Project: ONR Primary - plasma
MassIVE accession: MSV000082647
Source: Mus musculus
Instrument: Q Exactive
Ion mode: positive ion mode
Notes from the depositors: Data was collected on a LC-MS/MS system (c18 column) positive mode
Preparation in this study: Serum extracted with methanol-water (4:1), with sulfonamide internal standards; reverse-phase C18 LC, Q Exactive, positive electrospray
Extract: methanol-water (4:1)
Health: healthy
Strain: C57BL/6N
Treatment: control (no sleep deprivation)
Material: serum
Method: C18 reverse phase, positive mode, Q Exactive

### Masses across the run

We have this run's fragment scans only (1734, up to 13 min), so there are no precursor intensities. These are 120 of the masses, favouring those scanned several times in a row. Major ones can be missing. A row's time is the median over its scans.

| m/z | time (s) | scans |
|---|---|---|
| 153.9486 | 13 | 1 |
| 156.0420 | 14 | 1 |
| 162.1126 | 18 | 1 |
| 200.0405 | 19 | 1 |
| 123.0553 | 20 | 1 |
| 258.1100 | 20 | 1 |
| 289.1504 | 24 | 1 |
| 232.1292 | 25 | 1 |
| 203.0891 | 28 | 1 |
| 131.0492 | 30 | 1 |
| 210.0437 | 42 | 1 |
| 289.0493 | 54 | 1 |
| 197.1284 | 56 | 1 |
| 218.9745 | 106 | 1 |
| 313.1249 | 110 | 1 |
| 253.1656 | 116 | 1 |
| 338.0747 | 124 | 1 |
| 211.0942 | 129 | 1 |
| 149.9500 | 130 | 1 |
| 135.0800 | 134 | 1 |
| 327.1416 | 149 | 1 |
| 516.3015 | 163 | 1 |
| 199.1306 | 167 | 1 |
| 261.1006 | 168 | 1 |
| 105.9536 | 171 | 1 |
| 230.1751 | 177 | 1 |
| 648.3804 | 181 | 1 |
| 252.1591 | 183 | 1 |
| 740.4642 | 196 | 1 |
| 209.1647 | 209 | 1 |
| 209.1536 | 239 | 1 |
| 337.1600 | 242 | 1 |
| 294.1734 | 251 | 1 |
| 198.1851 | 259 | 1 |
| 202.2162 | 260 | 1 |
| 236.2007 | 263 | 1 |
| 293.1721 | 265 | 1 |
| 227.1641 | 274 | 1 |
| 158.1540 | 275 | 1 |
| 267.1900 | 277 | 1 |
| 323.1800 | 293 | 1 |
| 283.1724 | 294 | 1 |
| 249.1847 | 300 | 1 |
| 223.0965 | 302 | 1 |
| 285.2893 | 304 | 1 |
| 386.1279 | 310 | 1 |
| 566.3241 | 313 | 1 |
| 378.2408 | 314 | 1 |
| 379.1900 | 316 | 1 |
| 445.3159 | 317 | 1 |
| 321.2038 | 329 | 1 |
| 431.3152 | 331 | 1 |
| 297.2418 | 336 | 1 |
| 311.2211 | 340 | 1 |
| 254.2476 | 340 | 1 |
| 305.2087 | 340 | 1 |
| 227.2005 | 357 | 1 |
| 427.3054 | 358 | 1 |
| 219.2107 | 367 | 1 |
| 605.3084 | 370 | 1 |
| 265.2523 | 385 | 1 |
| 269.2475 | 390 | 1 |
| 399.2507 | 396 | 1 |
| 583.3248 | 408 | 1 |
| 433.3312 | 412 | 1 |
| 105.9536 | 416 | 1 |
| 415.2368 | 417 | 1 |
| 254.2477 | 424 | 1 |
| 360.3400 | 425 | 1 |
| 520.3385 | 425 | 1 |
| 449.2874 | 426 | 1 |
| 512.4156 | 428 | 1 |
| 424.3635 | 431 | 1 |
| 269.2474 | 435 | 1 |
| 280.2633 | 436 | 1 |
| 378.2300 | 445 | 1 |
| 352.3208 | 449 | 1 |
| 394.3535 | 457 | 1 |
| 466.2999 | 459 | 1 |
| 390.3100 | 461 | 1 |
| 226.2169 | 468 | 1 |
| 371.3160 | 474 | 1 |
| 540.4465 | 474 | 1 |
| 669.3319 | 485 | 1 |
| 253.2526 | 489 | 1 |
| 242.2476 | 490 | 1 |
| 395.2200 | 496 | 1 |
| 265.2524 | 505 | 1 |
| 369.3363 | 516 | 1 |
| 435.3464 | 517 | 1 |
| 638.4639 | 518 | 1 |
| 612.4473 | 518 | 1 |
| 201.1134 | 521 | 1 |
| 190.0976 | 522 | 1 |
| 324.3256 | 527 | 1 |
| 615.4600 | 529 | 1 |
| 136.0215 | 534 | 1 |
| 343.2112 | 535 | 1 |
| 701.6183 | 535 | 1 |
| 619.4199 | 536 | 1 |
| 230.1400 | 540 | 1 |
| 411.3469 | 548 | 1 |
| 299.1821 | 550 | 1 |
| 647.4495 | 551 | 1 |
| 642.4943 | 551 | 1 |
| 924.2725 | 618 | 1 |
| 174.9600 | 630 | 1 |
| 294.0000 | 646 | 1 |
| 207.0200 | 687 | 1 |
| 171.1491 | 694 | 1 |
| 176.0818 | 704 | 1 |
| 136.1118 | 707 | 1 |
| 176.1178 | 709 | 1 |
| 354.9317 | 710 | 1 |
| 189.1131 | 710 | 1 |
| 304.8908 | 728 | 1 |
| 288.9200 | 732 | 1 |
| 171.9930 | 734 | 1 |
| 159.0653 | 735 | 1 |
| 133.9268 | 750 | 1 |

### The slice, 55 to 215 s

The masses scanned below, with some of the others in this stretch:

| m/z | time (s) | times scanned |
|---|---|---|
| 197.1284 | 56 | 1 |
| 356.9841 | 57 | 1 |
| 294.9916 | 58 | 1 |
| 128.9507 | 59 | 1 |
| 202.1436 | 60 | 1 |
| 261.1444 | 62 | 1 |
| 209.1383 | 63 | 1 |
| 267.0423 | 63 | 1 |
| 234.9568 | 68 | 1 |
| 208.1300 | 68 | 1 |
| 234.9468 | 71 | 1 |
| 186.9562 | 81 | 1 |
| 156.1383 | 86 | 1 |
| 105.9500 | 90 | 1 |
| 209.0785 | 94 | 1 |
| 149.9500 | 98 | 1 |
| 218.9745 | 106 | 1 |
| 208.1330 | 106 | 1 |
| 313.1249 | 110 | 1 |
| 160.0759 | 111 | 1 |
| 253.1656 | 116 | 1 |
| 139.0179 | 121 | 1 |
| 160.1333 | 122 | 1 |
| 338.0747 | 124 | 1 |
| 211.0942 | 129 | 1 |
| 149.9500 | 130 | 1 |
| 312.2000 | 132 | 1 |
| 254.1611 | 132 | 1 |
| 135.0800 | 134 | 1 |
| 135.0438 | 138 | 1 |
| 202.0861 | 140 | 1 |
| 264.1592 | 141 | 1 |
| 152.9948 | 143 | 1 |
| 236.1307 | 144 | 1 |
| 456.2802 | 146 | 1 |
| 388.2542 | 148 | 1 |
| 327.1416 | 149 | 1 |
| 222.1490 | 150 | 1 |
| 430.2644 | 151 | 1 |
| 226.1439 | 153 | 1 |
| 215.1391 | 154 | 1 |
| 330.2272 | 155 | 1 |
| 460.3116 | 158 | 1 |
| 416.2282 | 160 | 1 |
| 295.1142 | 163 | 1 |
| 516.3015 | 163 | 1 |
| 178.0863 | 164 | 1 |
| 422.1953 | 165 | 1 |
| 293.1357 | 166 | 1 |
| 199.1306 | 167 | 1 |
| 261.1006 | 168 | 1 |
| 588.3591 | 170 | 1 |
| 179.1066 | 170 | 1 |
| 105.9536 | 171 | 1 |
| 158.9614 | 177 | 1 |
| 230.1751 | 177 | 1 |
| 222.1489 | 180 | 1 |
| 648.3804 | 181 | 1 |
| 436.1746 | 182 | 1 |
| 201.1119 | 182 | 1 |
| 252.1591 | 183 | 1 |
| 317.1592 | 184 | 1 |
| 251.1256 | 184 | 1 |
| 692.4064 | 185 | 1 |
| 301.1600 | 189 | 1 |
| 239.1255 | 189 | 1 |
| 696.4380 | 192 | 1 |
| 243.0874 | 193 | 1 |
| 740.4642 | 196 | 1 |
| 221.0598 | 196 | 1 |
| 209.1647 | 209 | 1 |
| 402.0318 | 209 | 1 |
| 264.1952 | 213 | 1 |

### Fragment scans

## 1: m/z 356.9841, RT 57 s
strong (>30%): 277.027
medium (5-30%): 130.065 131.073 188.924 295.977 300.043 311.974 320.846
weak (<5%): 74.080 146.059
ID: Ranked ion formulas (unconfirmed): C12H9N2O7S2+, score 0.33. Precursor loses SO3 to 277.027. Low-mass fragments fit 130.065 C9H8N+.

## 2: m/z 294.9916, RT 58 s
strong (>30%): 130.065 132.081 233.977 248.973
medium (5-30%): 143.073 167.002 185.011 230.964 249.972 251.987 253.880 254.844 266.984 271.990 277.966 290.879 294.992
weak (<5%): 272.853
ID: Precursor loses NH3 to 277.966.

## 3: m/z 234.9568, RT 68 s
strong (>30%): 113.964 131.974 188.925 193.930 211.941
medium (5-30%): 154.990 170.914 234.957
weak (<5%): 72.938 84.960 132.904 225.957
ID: Reads as inorganic or metal-containing ion. (p = 0.80)

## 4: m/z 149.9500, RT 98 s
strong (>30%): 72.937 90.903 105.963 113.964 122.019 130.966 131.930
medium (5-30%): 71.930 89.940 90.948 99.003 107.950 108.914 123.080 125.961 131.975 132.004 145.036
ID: Reads as inorganic or metal-containing ion. (p = 0.80)

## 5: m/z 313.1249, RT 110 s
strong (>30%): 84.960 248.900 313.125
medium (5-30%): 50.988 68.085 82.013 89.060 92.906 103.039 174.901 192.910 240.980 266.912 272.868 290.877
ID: Low-mass fragments fit 103.039 C4H7O3+, 89.060 C4H9O2+.

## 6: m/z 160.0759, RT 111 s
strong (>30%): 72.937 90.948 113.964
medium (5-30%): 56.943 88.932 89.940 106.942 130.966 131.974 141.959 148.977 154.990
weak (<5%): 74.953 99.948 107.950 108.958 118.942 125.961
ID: Best ion formula, uncertain: C10H10NO+. This spectrum alone may not be enough to confirm it. Much of the strong signal is not assigned to this ion.

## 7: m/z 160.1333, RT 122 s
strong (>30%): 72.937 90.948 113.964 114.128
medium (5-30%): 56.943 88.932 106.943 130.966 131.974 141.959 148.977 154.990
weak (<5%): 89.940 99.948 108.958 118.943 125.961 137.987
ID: Best ion formula, uncertain: C8H18NO2+. Much of the strong signal is not assigned to this ion.

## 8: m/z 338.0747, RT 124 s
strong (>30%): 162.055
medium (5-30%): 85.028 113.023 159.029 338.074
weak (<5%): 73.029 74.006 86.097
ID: Ranked ion formulas (unconfirmed): C10H17N3O8P+, score 0.76; C15H13N3NaO5+, score 0.12. Top candidate: [M+H]+ of C10H16N3O8P. Low-mass fragments fit 159.029 C6H7O5+, 113.023 C5H5O3+, 85.028 C4H5O2+.

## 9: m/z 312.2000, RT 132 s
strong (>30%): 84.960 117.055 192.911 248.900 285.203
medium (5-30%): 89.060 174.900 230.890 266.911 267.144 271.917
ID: Low-mass fragments fit 89.060 C4H9O2+.

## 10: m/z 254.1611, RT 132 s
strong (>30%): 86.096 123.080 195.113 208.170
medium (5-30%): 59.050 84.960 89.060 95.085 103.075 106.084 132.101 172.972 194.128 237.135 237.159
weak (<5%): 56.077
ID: Low-mass fragments fit 103.075 C5H11O2+, 95.085 C7H11+, 89.060 C4H9O2+, 86.096 C5H12N+, 59.050 C3H7O+.

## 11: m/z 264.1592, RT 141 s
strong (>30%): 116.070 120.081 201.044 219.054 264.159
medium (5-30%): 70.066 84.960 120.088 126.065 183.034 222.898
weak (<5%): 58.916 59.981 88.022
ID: Best ion formula, uncertain: C15H22NO3+. This spectrum alone may not be enough to confirm it.

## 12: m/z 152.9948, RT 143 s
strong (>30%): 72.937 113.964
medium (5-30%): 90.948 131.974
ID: Reads as inorganic or metal-containing ion. (p = 0.80)

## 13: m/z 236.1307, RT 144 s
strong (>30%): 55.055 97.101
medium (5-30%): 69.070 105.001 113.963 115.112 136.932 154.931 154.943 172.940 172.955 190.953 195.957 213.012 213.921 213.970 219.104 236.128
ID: Ranked ion formulas (unconfirmed): C10H22NO3S+, score 0.33. Low-mass fragments fit 115.112 C7H15O+, 97.101 C7H13+, 69.070 C5H9+, 55.055 C4H7+.

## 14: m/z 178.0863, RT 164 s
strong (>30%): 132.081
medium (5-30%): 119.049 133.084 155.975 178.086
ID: Best ion formula, uncertain: C10H12NO2+. This spectrum alone may not be enough to confirm it. (p = 0.84)

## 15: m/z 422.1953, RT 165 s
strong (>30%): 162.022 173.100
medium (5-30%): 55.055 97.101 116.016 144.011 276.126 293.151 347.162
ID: C17H32N3O7S+; most likely C17H31N3O7S as [M+H]+. No structure assigned. (p = 0.89). Class: Carboxylic acids and derivatives.
Candidates for C17H31N3O7S [M+H]+, with the chance of each:
10% CCCCC(CCO)SCC(NC(=O)CCC(N)C(=O)O)C(=O)NCC(=O)O (in silico)
8% CCCC(C)(CCO)SCC(NC(=O)CCC(N)C(=O)O)C(=O)NCC(=O)O
6% CCCCCC(CO)SCC(NC(=O)CCC(N)C(=O)O)C(=O)NCC(=O)O (in silico)
5% CCCCCC(O)CSCC(NC(=O)CCC(N)C(=O)O)C(=O)NCC(=O)O (in silico)
71% not listed

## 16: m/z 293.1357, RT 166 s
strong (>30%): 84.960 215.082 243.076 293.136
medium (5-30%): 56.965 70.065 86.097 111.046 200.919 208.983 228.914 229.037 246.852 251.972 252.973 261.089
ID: Low-mass fragments fit 86.097 C5H12N+, 70.065 C4H8N+.

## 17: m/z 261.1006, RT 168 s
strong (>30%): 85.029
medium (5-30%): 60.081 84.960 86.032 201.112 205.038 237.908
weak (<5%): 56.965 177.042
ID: Precursor loses C4H8 to 205.038. Low-mass fragments fit 85.029 C4H5O2+, 60.081 C3H10N+.

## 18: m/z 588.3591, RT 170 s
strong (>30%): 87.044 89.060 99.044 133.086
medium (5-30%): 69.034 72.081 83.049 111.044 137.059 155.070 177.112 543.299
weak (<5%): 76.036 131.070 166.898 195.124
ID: C26H54NO13+; most likely C26H50O13 as [M+NH4]+. No structure assigned. (p = 0.85)

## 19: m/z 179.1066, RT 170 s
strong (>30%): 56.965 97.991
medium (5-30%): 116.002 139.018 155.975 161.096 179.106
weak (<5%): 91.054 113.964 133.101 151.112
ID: The ion is C11H15O2+. A better scan would help confirm this. Much of the strong signal is not assigned to this ion.

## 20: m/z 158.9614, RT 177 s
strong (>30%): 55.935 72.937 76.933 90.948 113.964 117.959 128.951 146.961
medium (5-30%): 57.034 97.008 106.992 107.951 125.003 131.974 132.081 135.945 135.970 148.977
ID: Reads as salt cluster ion. (p = 0.80)

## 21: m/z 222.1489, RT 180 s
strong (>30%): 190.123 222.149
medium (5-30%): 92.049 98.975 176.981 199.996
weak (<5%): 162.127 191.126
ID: Best ion formula, uncertain: C13H20NO2+. A better scan would help confirm this. (p = 0.82)

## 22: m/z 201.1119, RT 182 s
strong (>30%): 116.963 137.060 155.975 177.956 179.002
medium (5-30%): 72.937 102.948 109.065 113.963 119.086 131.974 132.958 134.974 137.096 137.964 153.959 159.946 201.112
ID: Best ion formula, uncertain: C10H17O4+. Much of the strong signal is not assigned to this ion.

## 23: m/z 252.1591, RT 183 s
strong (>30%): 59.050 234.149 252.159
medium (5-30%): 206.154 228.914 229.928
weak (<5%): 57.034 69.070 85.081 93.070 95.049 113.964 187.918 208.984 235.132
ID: The ion is C14H22NO3+. A better scan would help confirm this. (p = 0.90)

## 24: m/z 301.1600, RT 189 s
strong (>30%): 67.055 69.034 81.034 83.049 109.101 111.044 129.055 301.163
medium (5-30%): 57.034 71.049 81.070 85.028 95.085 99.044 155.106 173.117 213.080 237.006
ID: Ranked ion formulas (unconfirmed): C10H25N2O8+, score 0.11. Low-mass fragments fit 129.055 C6H9O3+, 109.101 C8H13+, 83.049 C5H7O+, 69.034 C4H5O+, 67.055 C5H7+.

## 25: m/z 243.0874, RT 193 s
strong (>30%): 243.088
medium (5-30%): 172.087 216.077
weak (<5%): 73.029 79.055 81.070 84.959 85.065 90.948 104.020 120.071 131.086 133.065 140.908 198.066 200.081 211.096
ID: lumichrome, Cc1cc2nc3[nH]c(=O)[nH]c(=O)c3nc2cc1C; C12H10N4O2, [M+H]+. No standard was run. (p = 0.93). Class: Pteridines and derivatives.
Candidates for C12H10N4O2 [M+H]+, with the chance of each:
93% lumichrome, Cc1cc2nc3[nH]c(=O)[nH]c(=O)c3nc2cc1C
7% not listed

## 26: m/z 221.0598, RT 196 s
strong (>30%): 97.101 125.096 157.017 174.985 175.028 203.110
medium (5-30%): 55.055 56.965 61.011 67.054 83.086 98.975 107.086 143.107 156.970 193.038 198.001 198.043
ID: Low-mass fragments fit 83.086 C6H11+, 67.054 C5H7+, 55.055 C4H7+.

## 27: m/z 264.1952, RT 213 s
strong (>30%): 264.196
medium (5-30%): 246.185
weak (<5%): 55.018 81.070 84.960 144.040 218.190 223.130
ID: The ion is C16H26NO2+. (p = 0.97).
Candidates for C16H25NO2 [M+H]+, with the chance of each:
16% Fawcettimine, CC1CC2CC(=O)C3CCCN4CCCC23C4(O)C1
13% Lycodoline, CC1CC2CC(=O)C3CCCN4CCCC2(O)C34C1
9% Flabelliformine (Clavatine), CC1CC2CC(=O)C3(O)CCCN4CCCC2C43C1
5% CC1CC2CC(=O)C3CCCN4CCC(O)C2C34C1
57% not listed

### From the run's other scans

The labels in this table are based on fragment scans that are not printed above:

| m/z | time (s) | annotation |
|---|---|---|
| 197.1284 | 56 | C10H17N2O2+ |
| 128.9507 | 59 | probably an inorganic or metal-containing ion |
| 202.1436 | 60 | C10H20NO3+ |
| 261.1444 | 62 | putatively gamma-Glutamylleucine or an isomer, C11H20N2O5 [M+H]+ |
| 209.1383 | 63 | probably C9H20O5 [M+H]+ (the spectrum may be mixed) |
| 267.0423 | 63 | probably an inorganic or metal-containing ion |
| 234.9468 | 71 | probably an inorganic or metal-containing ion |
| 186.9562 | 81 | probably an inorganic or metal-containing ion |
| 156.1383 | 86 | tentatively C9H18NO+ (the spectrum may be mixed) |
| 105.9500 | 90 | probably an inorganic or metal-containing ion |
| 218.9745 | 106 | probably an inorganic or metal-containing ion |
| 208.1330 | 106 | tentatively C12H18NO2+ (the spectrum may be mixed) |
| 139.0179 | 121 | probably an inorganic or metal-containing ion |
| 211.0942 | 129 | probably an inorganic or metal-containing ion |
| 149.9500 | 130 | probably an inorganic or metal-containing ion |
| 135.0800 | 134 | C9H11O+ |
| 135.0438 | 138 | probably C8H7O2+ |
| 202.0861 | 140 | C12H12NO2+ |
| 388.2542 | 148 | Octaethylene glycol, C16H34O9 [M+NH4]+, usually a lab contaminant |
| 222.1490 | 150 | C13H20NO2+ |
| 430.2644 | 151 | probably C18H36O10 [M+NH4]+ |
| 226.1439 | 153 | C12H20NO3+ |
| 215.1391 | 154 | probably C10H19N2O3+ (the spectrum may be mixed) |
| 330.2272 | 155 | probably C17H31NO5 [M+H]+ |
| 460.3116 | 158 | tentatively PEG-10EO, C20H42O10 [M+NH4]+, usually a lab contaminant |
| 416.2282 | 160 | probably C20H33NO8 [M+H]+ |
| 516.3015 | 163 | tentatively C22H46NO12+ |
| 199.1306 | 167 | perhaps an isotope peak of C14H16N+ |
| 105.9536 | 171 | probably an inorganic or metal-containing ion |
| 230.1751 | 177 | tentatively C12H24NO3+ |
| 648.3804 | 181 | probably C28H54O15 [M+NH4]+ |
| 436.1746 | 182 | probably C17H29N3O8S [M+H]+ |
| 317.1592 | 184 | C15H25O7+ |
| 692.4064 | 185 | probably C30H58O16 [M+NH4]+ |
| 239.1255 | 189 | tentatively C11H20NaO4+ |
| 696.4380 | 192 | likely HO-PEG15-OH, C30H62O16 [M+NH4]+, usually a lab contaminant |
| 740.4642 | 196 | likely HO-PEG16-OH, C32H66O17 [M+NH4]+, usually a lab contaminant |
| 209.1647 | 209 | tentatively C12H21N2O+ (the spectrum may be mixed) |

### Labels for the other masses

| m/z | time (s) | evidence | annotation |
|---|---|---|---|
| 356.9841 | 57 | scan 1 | not assigned |
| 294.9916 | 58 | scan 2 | not assigned |
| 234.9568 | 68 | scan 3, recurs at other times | probably an inorganic or metal-containing ion (perhaps background, or a peak's tail) |
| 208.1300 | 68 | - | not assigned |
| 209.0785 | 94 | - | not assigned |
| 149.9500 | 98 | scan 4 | probably an inorganic or metal-containing ion |
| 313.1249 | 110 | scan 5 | not assigned |
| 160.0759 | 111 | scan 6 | tentatively C10H10NO+ (the spectrum may be mixed) |
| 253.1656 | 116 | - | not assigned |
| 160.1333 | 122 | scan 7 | tentatively C8H18NO2+ (the spectrum may be mixed) |
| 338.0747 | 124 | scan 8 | not assigned |
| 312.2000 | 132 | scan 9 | not assigned |
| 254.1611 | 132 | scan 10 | not assigned |
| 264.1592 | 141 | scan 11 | tentatively C15H22NO3+ |
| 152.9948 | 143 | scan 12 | probably an inorganic or metal-containing ion |
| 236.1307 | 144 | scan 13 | not assigned |
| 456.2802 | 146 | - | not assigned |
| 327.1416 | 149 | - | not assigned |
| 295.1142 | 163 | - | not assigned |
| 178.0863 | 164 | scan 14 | tentatively C10H12NO2+ |
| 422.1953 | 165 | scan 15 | probably C17H31N3O7S [M+H]+ |
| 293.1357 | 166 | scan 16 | not assigned |
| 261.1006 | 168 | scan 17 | not assigned |
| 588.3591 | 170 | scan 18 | probably C26H50O13 [M+NH4]+ |
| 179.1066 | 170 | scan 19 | probably C11H15O2+ (the spectrum may be mixed) |
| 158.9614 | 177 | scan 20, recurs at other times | probably a salt cluster ion (perhaps background, or a peak's tail) |
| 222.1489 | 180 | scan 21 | tentatively C13H20NO2+ |
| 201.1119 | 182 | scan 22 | tentatively C10H17O4+ (the spectrum may be mixed) |
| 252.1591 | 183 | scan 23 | probably C14H22NO3+ |
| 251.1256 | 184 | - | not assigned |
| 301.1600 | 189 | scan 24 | not assigned |
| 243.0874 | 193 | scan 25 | lumichrome, C12H10N4O2 [M+H]+ |
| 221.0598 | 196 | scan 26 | not assigned |
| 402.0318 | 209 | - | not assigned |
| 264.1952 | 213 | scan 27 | C16H26NO2+ |